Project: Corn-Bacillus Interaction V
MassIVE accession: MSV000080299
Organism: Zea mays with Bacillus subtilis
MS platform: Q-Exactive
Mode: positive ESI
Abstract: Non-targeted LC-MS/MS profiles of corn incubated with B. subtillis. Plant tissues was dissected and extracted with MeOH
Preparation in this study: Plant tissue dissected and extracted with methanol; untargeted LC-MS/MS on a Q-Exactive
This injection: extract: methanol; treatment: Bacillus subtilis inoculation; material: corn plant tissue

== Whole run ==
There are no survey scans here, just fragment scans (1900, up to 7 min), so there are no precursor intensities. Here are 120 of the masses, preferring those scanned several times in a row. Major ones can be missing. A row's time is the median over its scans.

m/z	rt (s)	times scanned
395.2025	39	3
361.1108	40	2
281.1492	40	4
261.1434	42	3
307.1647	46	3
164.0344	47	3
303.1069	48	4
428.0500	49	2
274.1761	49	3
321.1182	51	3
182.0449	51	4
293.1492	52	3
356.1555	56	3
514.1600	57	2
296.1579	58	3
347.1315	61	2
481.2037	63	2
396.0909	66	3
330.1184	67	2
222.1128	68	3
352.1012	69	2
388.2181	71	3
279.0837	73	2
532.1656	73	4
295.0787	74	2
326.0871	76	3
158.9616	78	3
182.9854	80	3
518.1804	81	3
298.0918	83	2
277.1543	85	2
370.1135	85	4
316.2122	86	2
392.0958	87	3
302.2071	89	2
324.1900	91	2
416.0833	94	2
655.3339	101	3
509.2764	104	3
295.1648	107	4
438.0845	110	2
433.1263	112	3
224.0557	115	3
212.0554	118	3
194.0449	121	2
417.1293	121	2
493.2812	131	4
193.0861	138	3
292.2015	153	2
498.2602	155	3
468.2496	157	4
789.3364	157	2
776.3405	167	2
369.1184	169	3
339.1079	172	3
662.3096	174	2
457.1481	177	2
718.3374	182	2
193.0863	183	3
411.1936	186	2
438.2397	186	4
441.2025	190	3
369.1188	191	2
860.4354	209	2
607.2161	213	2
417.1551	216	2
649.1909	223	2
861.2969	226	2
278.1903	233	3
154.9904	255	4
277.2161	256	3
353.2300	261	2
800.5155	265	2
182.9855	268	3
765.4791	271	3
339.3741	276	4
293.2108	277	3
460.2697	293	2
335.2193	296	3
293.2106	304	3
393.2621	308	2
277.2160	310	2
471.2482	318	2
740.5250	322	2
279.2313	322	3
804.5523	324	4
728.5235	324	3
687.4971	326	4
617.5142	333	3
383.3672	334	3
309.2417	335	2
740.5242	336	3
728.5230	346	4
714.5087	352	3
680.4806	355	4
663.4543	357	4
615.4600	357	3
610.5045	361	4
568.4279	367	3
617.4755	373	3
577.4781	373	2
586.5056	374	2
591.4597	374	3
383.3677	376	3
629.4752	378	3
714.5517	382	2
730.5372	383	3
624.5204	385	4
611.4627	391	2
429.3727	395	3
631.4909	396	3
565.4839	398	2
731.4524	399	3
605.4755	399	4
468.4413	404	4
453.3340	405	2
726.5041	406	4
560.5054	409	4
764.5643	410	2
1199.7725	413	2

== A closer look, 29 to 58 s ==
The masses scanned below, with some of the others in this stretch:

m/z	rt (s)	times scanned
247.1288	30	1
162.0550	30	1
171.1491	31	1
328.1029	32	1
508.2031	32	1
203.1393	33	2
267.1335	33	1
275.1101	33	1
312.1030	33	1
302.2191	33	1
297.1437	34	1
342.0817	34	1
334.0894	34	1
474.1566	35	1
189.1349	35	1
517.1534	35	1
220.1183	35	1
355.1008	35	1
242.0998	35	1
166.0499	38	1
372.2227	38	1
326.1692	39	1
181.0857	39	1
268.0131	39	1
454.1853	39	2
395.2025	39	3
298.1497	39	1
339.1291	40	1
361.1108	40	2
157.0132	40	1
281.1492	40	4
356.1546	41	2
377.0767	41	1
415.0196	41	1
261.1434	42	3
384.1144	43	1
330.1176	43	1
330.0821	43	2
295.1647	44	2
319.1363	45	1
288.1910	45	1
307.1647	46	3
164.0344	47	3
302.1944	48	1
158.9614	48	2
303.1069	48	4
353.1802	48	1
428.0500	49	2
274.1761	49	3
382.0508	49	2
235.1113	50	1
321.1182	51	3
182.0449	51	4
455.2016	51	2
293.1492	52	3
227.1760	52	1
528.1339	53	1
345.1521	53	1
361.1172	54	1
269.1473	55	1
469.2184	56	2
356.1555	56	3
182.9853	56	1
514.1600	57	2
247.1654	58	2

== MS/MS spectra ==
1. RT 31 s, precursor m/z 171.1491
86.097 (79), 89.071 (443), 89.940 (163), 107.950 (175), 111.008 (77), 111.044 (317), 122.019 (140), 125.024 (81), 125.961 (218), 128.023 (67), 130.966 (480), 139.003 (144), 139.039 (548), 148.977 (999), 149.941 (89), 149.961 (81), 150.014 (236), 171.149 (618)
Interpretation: Tentative composition C9H19N2O+. May be an in-source fragment. Some main peaks are unassigned, so the spectrum may be mixed.

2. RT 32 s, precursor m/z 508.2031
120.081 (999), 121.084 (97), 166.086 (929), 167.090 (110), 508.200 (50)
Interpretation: Tentative composition C21H34NO13+. This ion alone may not settle the call.
Peak assignments: 120.081: C8H10N+ | 166.086: C9H12NO2+ | 508.200: C21H34NO13+ (precursor)

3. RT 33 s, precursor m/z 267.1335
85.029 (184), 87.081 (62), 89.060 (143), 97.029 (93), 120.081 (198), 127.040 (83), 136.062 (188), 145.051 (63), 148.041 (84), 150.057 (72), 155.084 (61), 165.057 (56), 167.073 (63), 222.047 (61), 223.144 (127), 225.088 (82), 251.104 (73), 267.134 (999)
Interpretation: Precursor loses CO2 to 223.144. Small ions: 120.081 C8H10N+, 97.029 C5H5O2+, 89.060 C4H9O2+, 87.081 C5H11O+, 85.029 C4H5O2+.

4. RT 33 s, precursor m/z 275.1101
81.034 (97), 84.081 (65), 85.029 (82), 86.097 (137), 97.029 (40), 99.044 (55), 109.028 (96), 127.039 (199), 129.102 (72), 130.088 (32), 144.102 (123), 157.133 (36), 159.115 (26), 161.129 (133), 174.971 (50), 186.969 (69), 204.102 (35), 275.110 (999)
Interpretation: Small ions: 144.102 C7H14NO2+, 97.029 C5H5O2+, 86.097 C5H12N+, 85.029 C4H5O2+, 84.081 C5H10N+, 81.034 C5H5O+.

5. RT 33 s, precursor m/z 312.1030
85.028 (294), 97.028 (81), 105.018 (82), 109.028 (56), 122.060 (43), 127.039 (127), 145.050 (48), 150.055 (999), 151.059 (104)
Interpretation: Small ions: 105.018 C3H5O4+, 85.028 C4H5O2+.

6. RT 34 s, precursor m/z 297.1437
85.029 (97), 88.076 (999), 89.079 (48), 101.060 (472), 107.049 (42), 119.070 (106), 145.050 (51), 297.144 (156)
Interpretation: Tentative composition C14H21N2O5+. This ion alone may not settle the call.
Peak assignments: 85.029: C4H5O2+ | 88.076: C4H10NO+ | 101.060: C5H9O2+ | 107.049: C7H7O+ | 119.070: C5H11O3+ | 145.050: C6H9O4+ | 297.144: C14H21N2O5+ (precursor)

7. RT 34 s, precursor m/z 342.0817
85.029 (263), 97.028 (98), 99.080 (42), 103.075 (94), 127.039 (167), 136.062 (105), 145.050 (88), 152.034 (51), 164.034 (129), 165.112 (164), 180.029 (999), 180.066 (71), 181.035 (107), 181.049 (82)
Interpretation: Ion C14H16NO9+, likely [M+H]+ of C14H15NO9; structure open.
Peak assignments: 85.029: C4H5O2+ | 97.028: C5H5O2+ | 99.080: C6H11O+ | 103.075: C5H11O2+ | 127.039: C6H7O3+ | 145.050: C6H9O4+ | 152.034: C7H6NO3+ | 164.034: C8H6NO3+ | 180.029: C8H6NO4+ | 180.066: C9H10NO3+ | 181.049: C9H9O4+

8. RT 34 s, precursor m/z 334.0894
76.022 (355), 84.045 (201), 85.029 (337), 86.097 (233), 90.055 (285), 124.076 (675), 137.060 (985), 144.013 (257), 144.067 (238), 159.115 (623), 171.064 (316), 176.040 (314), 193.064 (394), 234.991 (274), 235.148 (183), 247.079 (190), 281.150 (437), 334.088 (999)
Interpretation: Tentative composition C14H17NNaO7+. This ion alone may not settle the call.

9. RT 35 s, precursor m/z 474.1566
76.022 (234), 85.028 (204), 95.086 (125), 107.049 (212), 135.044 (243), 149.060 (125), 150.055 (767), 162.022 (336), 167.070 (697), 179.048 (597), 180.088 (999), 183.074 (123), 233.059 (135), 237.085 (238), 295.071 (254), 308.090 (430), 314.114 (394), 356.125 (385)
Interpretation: Ion C19H28N3O9S+, likely [M+H]+ of C19H27N3O9S; structure open.
Ranked candidates for C19H27N3O9S [M+H]+: COc1cc(C(CO)SCC(NC(=O)CCC(N)C(=O)O)C(=O)NCC(=O)O)ccc1O (in silico) 12% | something else 88%
Peak assignments: 76.022: C2H6NS+ | 85.028: C4H5O2+ | 95.086: C7H11+ | 107.049: C7H7O+ | 135.044: C8H7O2+ | 149.060: C9H9O2+ | 150.055: C8H8NO2+ | 162.022: C5H8NO3S+ | 167.070: C9H11O3+ | 295.071: C16H11N2O4+ | 314.114: C16H16N3O4+ | 356.125: C18H18N3O5+

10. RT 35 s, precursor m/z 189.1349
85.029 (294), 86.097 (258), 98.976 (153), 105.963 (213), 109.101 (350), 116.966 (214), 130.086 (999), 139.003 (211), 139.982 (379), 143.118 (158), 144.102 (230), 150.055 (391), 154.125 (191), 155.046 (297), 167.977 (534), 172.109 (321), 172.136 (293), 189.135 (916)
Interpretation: Tentative composition C7H17N4O2+. This spectrum alone may not be enough to confirm it. Some main peaks are unassigned, so the spectrum may be mixed.

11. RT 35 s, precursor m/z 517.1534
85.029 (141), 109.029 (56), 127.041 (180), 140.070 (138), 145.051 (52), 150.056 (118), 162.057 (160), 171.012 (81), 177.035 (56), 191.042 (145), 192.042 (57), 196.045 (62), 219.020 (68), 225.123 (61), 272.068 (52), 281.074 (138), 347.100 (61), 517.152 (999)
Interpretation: Tentative composition C20H30NaO14+. This scan alone may not settle the call.

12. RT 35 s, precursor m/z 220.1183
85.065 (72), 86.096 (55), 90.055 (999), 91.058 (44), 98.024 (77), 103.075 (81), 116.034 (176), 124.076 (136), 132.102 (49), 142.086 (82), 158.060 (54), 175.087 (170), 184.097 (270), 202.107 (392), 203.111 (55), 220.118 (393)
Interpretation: Neutral formula C9H17NO5 ([M+H]+); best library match pantothenic acid, SMILES CC(C)(CO)C(O)C(=O)NCCC(=O)O. No standard was run, so an isomer is possible.
Peak assignments: 85.065: C5H9O+ | 86.096: C5H12N+ | 90.055: C3H8NO2+ | 98.024: C4H4NO2+ | 103.075: C5H11O2+ from *C(O)C(C)(C)CO | 116.034: C4H6NO3+ from *C(=O)NCCC(=O)O | 124.076: C7H10NO+ | 142.086: C7H12NO2+ (loss of C2H6O3) | 184.097: C9H14NO3+ (loss of 2 H2O) | 202.107: C9H16NO4+ (loss of H2O) | 220.118: C9H18NO5+ (precursor)

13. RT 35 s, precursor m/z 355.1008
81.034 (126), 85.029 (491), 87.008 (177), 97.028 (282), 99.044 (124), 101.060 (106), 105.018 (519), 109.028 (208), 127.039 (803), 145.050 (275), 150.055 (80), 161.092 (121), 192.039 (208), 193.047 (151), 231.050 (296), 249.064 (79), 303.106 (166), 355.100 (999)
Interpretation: Ion C14H20NaO9+, likely [M+Na]+ of C14H20O9; structure open.
Ranked candidates for C14H20O9 [M+Na]+: Koaburaside, COc1cc(OC2OC(CO)C(O)C(O)C2O)cc(OC)c1O 7% | Leonuriside A, COc1cc(O)cc(OC)c1OC1OC(CO)C(O)C(O)C1O 4% | something else 89%
Peak assignments: 81.034: C5H5O+ | 85.029: C4H5O2+ | 87.008: C3H3O3+ | 97.028: C5H5O2+ | 99.044: C5H7O2+ | 101.060: C5H9O2+ | 105.018: C3H5O4+ | 109.028: C6H5O2+ | 127.039: C6H7O3+ | 145.050: C6H9O4+ | 192.039: C8H9NaO4+• | 193.047: C8H10NaO4+ | 231.050: C9H11O7+ | 355.100: C14H20NaO9+ (precursor)

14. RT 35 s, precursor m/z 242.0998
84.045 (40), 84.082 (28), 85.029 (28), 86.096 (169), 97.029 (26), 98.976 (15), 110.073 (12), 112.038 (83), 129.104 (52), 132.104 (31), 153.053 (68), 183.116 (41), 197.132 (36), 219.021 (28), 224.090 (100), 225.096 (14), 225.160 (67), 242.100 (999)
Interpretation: Elutes with scan 12, and together they fit one molecule, C9H17NO5, as [M+H]+ there and [M+Na]+ here. [M+Na]+ of C9H17NO5; best candidate, uncertain: pantothenic acid, CC(C)(CO)C(O)C(=O)NCCC(=O)O.
Ranked candidates for C9H17NO5 [M+Na]+: pantothenic acid, CC(C)(CO)C(O)C(=O)NCCC(=O)O 58% | something else 42%
Peak assignments: 84.045: C4H6NO+ | 84.082: C5H10N+ | 85.029: C4H5O2+ | 86.096: C5H12N+ | 97.029: C5H5O2+ | 153.053: C6H10NaO3+ (loss of C3H7NO2) | 224.090: C9H15NNaO4+ (loss of H2O) | 242.100: C9H17NNaO5+ (precursor)

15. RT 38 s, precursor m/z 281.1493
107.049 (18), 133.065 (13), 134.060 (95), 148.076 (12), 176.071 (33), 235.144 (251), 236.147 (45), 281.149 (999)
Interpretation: Tentative composition C14H21N2O4+. Class: Carboxylic acids and derivatives.
Peak assignments: 107.049: C7H7O+ | 133.065: C9H9O+ | 134.060: C8H8NO+ | 148.076: C9H10NO+ | 176.071: C10H10NO2+ | 235.144: C13H19N2O2+ (loss of CH2O2) | 281.149: C14H21N2O4+ (precursor)

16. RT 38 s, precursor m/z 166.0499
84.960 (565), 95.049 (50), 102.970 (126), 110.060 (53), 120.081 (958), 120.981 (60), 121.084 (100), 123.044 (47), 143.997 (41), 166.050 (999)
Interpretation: Tentative composition C8H8NO3+. This scan alone may not settle the call. Some main peaks are unassigned, so the spectrum may be mixed.

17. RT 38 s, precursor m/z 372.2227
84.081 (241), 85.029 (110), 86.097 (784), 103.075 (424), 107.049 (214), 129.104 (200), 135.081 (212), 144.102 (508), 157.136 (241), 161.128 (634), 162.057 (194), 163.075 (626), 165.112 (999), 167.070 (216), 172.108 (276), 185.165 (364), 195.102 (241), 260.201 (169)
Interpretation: Small ions: 86.097 C5H12N+, 85.029 C4H5O2+, 84.081 C5H10N+.

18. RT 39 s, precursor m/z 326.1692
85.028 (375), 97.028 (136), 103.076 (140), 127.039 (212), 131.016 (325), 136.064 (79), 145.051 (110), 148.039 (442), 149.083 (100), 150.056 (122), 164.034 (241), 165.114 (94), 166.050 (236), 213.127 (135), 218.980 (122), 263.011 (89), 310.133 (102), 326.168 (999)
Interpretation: Ion C13H25N3NaO5+, likely [M+Na]+ of C13H25N3O5; structure open. This ion alone may not settle the call.
Peak assignments: 85.028: C4H5O2+ | 97.028: C5H5O2+ | 103.076: C5H11O2+ | 127.039: C6H7O3+ | 136.064: C7H8N2O+• | 145.051: C9H7NO+• | 148.039: C8H6NO2+ | 149.083: C9H11NO+• | 150.056: C8H8NO2+ | 164.034: C8H6NO3+ | 166.050: C8H8NO3+ | 326.168: C13H25N3NaO5+ (precursor)

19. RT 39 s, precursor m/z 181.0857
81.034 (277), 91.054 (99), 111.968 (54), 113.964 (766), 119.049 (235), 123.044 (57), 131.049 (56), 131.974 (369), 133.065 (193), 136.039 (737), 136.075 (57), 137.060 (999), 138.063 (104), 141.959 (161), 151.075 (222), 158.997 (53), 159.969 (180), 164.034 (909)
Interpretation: Ion formula C10H13O3+; adduct and structure open. Some main peaks are unassigned, so the spectrum may be mixed.

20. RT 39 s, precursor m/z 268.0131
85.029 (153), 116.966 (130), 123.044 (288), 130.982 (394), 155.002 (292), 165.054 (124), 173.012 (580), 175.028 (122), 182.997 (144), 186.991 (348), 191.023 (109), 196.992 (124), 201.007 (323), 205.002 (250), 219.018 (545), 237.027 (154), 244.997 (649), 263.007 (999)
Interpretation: Small ions: 85.029 C4H5O2+.

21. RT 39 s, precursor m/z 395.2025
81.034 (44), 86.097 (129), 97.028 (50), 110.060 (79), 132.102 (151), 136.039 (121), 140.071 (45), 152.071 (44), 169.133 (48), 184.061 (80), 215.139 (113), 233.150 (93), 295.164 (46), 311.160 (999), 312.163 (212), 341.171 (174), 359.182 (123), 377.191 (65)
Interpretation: Ion C16H31N2O9+, likely [M+H]+ of C16H30N2O9; structure open. Class: Carboxylic acids and derivatives.
Peak assignments: 81.034: C5H5O+ | 86.097: C5H12N+ | 97.028: C5H5O2+ | 110.060: C6H8NO+ | 132.102: C6H14NO2+ | 136.039: C7H6NO2+ | 140.071: C7H10NO2+ | 152.071: C8H10NO2+ | 169.133: C9H17N2O+ | 184.061: C8H10NO4+ | 215.139: C10H19N2O3+ | 233.150: C10H21N2O4+ | 295.164: C15H23N2O4+ | 311.160: C15H23N2O5+ | 341.171: C16H25N2O6+ (loss of 3 H2O) | 359.182: C16H27N2O7+ (loss of 2 H2O) | 377.191: C16H29N2O8+ (loss of H2O)

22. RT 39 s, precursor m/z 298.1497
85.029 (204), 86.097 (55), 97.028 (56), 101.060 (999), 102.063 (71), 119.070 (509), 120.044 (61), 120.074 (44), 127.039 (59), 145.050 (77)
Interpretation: Ion C11H24NO8+, likely [M+NH4]+ of C11H20O8; structure open.
Ranked candidates for C11H20O8 [M+NH4]+: COC(=O)CCCOC1OC(CO)C(O)C(O)C1O 7% | O=C(O)CCCCOC1OC(CO)C(O)C(O)C1O (in silico) 4% | something else 89%
Peak assignments: 85.029: C4H5O2+ | 97.028: C5H5O2+ | 101.060: C5H9O2+ | 119.070: C5H11O3+ | 127.039: C6H7O3+ | 145.050: C6H9O4+

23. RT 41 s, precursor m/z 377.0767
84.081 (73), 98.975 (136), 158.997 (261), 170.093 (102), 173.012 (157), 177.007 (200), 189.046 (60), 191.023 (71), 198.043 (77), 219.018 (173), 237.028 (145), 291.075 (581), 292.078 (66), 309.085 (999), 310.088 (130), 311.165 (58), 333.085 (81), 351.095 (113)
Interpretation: Small ions: 84.081 C5H10N+. Ranked ion formulas (unconfirmed): C12H17N4O8S+ 0.35.

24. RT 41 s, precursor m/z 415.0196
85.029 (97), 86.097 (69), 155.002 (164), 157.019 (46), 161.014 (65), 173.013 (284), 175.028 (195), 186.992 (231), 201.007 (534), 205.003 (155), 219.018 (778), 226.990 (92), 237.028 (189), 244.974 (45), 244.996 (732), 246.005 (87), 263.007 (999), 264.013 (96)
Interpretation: Likely metal adduct ion.

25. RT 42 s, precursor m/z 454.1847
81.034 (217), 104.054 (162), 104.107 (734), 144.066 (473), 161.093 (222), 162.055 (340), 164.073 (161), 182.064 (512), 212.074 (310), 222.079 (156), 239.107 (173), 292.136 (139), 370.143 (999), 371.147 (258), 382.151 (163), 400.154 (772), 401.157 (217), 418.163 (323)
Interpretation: Precursor loses 2 H2O to 418.163, 3 H2O to 400.154. Small ions: 144.066 C6H10NO3+, 104.107 C5H14NO+, 81.034 C5H5O+.

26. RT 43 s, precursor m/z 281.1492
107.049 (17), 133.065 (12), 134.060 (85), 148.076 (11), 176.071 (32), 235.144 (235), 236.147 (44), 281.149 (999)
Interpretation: Tentative composition C14H21N2O4+. Class: Carboxylic acids and derivatives.
Ranked candidates for C14H20N2O4 [M+H]+: CCC(C)C(N=Cc1c(CO)cnc(C)c1O)C(=O)O 17% | Val-Tyr, CC(C)C(N)C(=O)NC(Cc1ccc(O)cc1)C(=O)O 3% | something else 80%
Peak assignments: 107.049: C7H7O+ | 133.065: C9H9O+ | 134.060: C8H8NO+ | 148.076: C9H10NO+ | 176.071: C10H10NO2+ | 235.144: C13H19N2O2+ (loss of CH2O2) | 281.149: C14H21N2O4+ (precursor)

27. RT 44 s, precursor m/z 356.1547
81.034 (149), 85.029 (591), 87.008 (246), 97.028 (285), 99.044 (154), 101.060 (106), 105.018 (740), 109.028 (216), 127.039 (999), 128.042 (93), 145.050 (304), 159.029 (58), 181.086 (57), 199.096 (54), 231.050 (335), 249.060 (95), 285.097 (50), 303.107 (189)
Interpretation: Ion C13H26NO10+, likely [M+NH4]+ of C13H22O10; structure open.
Peak assignments: 81.034: C5H5O+ | 85.029: C4H5O2+ | 87.008: C3H3O3+ | 97.028: C5H5O2+ | 99.044: C5H7O2+ | 101.060: C5H9O2+ | 105.018: C3H5O4+ | 109.028: C6H5O2+ | 127.039: C6H7O3+ | 145.050: C6H9O4+ | 159.029: C6H7O5+ | 181.086: C10H13O3+ | 199.096: C10H15O4+ | 285.097: C13H17O7+ | 303.107: C13H19O8+ (loss of 2 H2O + NH3)

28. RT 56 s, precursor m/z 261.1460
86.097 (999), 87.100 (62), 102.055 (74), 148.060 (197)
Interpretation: C11H20N2O5, [M+H]+: Leu-Glu or an isomer (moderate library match). CC(C)CC(N)C(=O)NC(CCC(=O)O)C(=O)O Could also be Isoleucylglutamate (CCC(C)C(N)C(=O)NC(CCC(=O)O)C(=O)O). Compound class: Organic acids and derivatives / Carboxylic acids and derivatives.
Peak assignments: 86.097: C5H12N+ | 102.055: C4H8NO2+ | 148.060: C5H10NO4+

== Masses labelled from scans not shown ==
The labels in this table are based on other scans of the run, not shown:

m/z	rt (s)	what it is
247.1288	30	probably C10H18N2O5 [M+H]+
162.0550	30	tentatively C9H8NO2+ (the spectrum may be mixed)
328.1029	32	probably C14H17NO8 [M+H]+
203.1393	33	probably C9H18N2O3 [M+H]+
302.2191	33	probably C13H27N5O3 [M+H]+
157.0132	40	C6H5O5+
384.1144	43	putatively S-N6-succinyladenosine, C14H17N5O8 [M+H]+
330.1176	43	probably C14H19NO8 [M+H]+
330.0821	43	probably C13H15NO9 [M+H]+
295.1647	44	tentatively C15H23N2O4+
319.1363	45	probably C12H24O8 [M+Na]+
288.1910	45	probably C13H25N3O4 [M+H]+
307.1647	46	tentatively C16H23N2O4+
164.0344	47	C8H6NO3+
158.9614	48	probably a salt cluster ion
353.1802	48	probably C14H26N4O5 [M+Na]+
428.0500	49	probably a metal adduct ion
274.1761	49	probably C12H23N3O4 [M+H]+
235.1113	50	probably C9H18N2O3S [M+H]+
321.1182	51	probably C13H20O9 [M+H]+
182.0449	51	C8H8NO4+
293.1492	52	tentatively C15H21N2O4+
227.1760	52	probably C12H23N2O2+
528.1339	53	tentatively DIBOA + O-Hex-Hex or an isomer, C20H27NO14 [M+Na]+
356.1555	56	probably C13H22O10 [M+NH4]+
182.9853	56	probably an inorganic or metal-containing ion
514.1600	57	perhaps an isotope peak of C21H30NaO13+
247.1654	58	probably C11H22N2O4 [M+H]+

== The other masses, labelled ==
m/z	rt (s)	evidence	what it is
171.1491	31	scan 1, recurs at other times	tentatively C9H19N2O+ (the spectrum may be mixed) (perhaps background, or a peak's tail)
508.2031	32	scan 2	tentatively C21H34NO13+
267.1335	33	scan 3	unknown
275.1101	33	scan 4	unknown
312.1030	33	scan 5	unknown
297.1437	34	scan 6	tentatively C14H21N2O5+
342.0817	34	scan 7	probably C14H15NO9 [M+H]+
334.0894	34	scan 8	tentatively C14H17NNaO7+
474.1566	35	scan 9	probably C19H27N3O9S [M+H]+
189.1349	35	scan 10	tentatively C7H17N4O2+ (the spectrum may be mixed)
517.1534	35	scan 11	tentatively C20H30NaO14+
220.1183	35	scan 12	putatively pantothenic acid, C9H17NO5 [M+H]+
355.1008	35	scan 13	probably C14H20O9 [M+Na]+
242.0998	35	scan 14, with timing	probably [M+Na]+ of the molecule that gives 220.1183 (putatively pantothenic acid)
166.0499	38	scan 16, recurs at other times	tentatively C8H8NO3+ (the spectrum may be mixed) (perhaps background, or a peak's tail)
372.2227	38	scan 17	unknown
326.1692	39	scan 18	probably C13H25N3O5 [M+Na]+
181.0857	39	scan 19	probably C10H13O3+ (the spectrum may be mixed)
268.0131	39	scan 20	unknown
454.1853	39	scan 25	unknown
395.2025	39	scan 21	probably C16H30N2O9 [M+H]+
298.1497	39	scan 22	probably C11H20O8 [M+NH4]+
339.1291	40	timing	probably [M+H]+ of the molecule that gives 356.1546 (C13H22O10)
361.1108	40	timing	probably [M+Na]+ of the molecule that gives 356.1546 (C13H22O10)
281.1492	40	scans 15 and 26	tentatively C14H21N2O4+
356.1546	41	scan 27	probably C13H22O10 [M+NH4]+
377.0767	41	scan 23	unknown
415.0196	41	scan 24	probably a metal adduct ion
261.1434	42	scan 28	tentatively Leu-Glu or an isomer, C11H20N2O5 [M+H]+
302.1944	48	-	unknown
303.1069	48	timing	probably [M+H-H2O]+ of the molecule that gives 321.1182 (C13H20O9)
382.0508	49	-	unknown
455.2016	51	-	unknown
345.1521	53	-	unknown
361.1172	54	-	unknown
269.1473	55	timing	probably [M+Na]+ of the molecule that gives 247.1654 (C11H22N2O4)
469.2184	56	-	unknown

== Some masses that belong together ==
- At 35 s, 2 masses probably come from one molecule, putatively pantothenic acid (C9H17NO5): 220.1183 [M+H]+ and 242.0998 [M+Na]+.
- At 41 s, 3 masses probably come from one molecule, C13H22O10: 356.1546 [M+NH4]+, 339.1291 [M+H]+ and 361.1108 [M+Na]+.
- At 51 s, 2 masses probably come from one molecule, C13H20O9: 321.1182 [M+H]+ and 303.1069 [M+H-H2O]+.
- At 58 s, 2 masses probably come from one molecule, C11H22N2O4: 247.1654 [M+H]+ and 269.1473 [M+Na]+.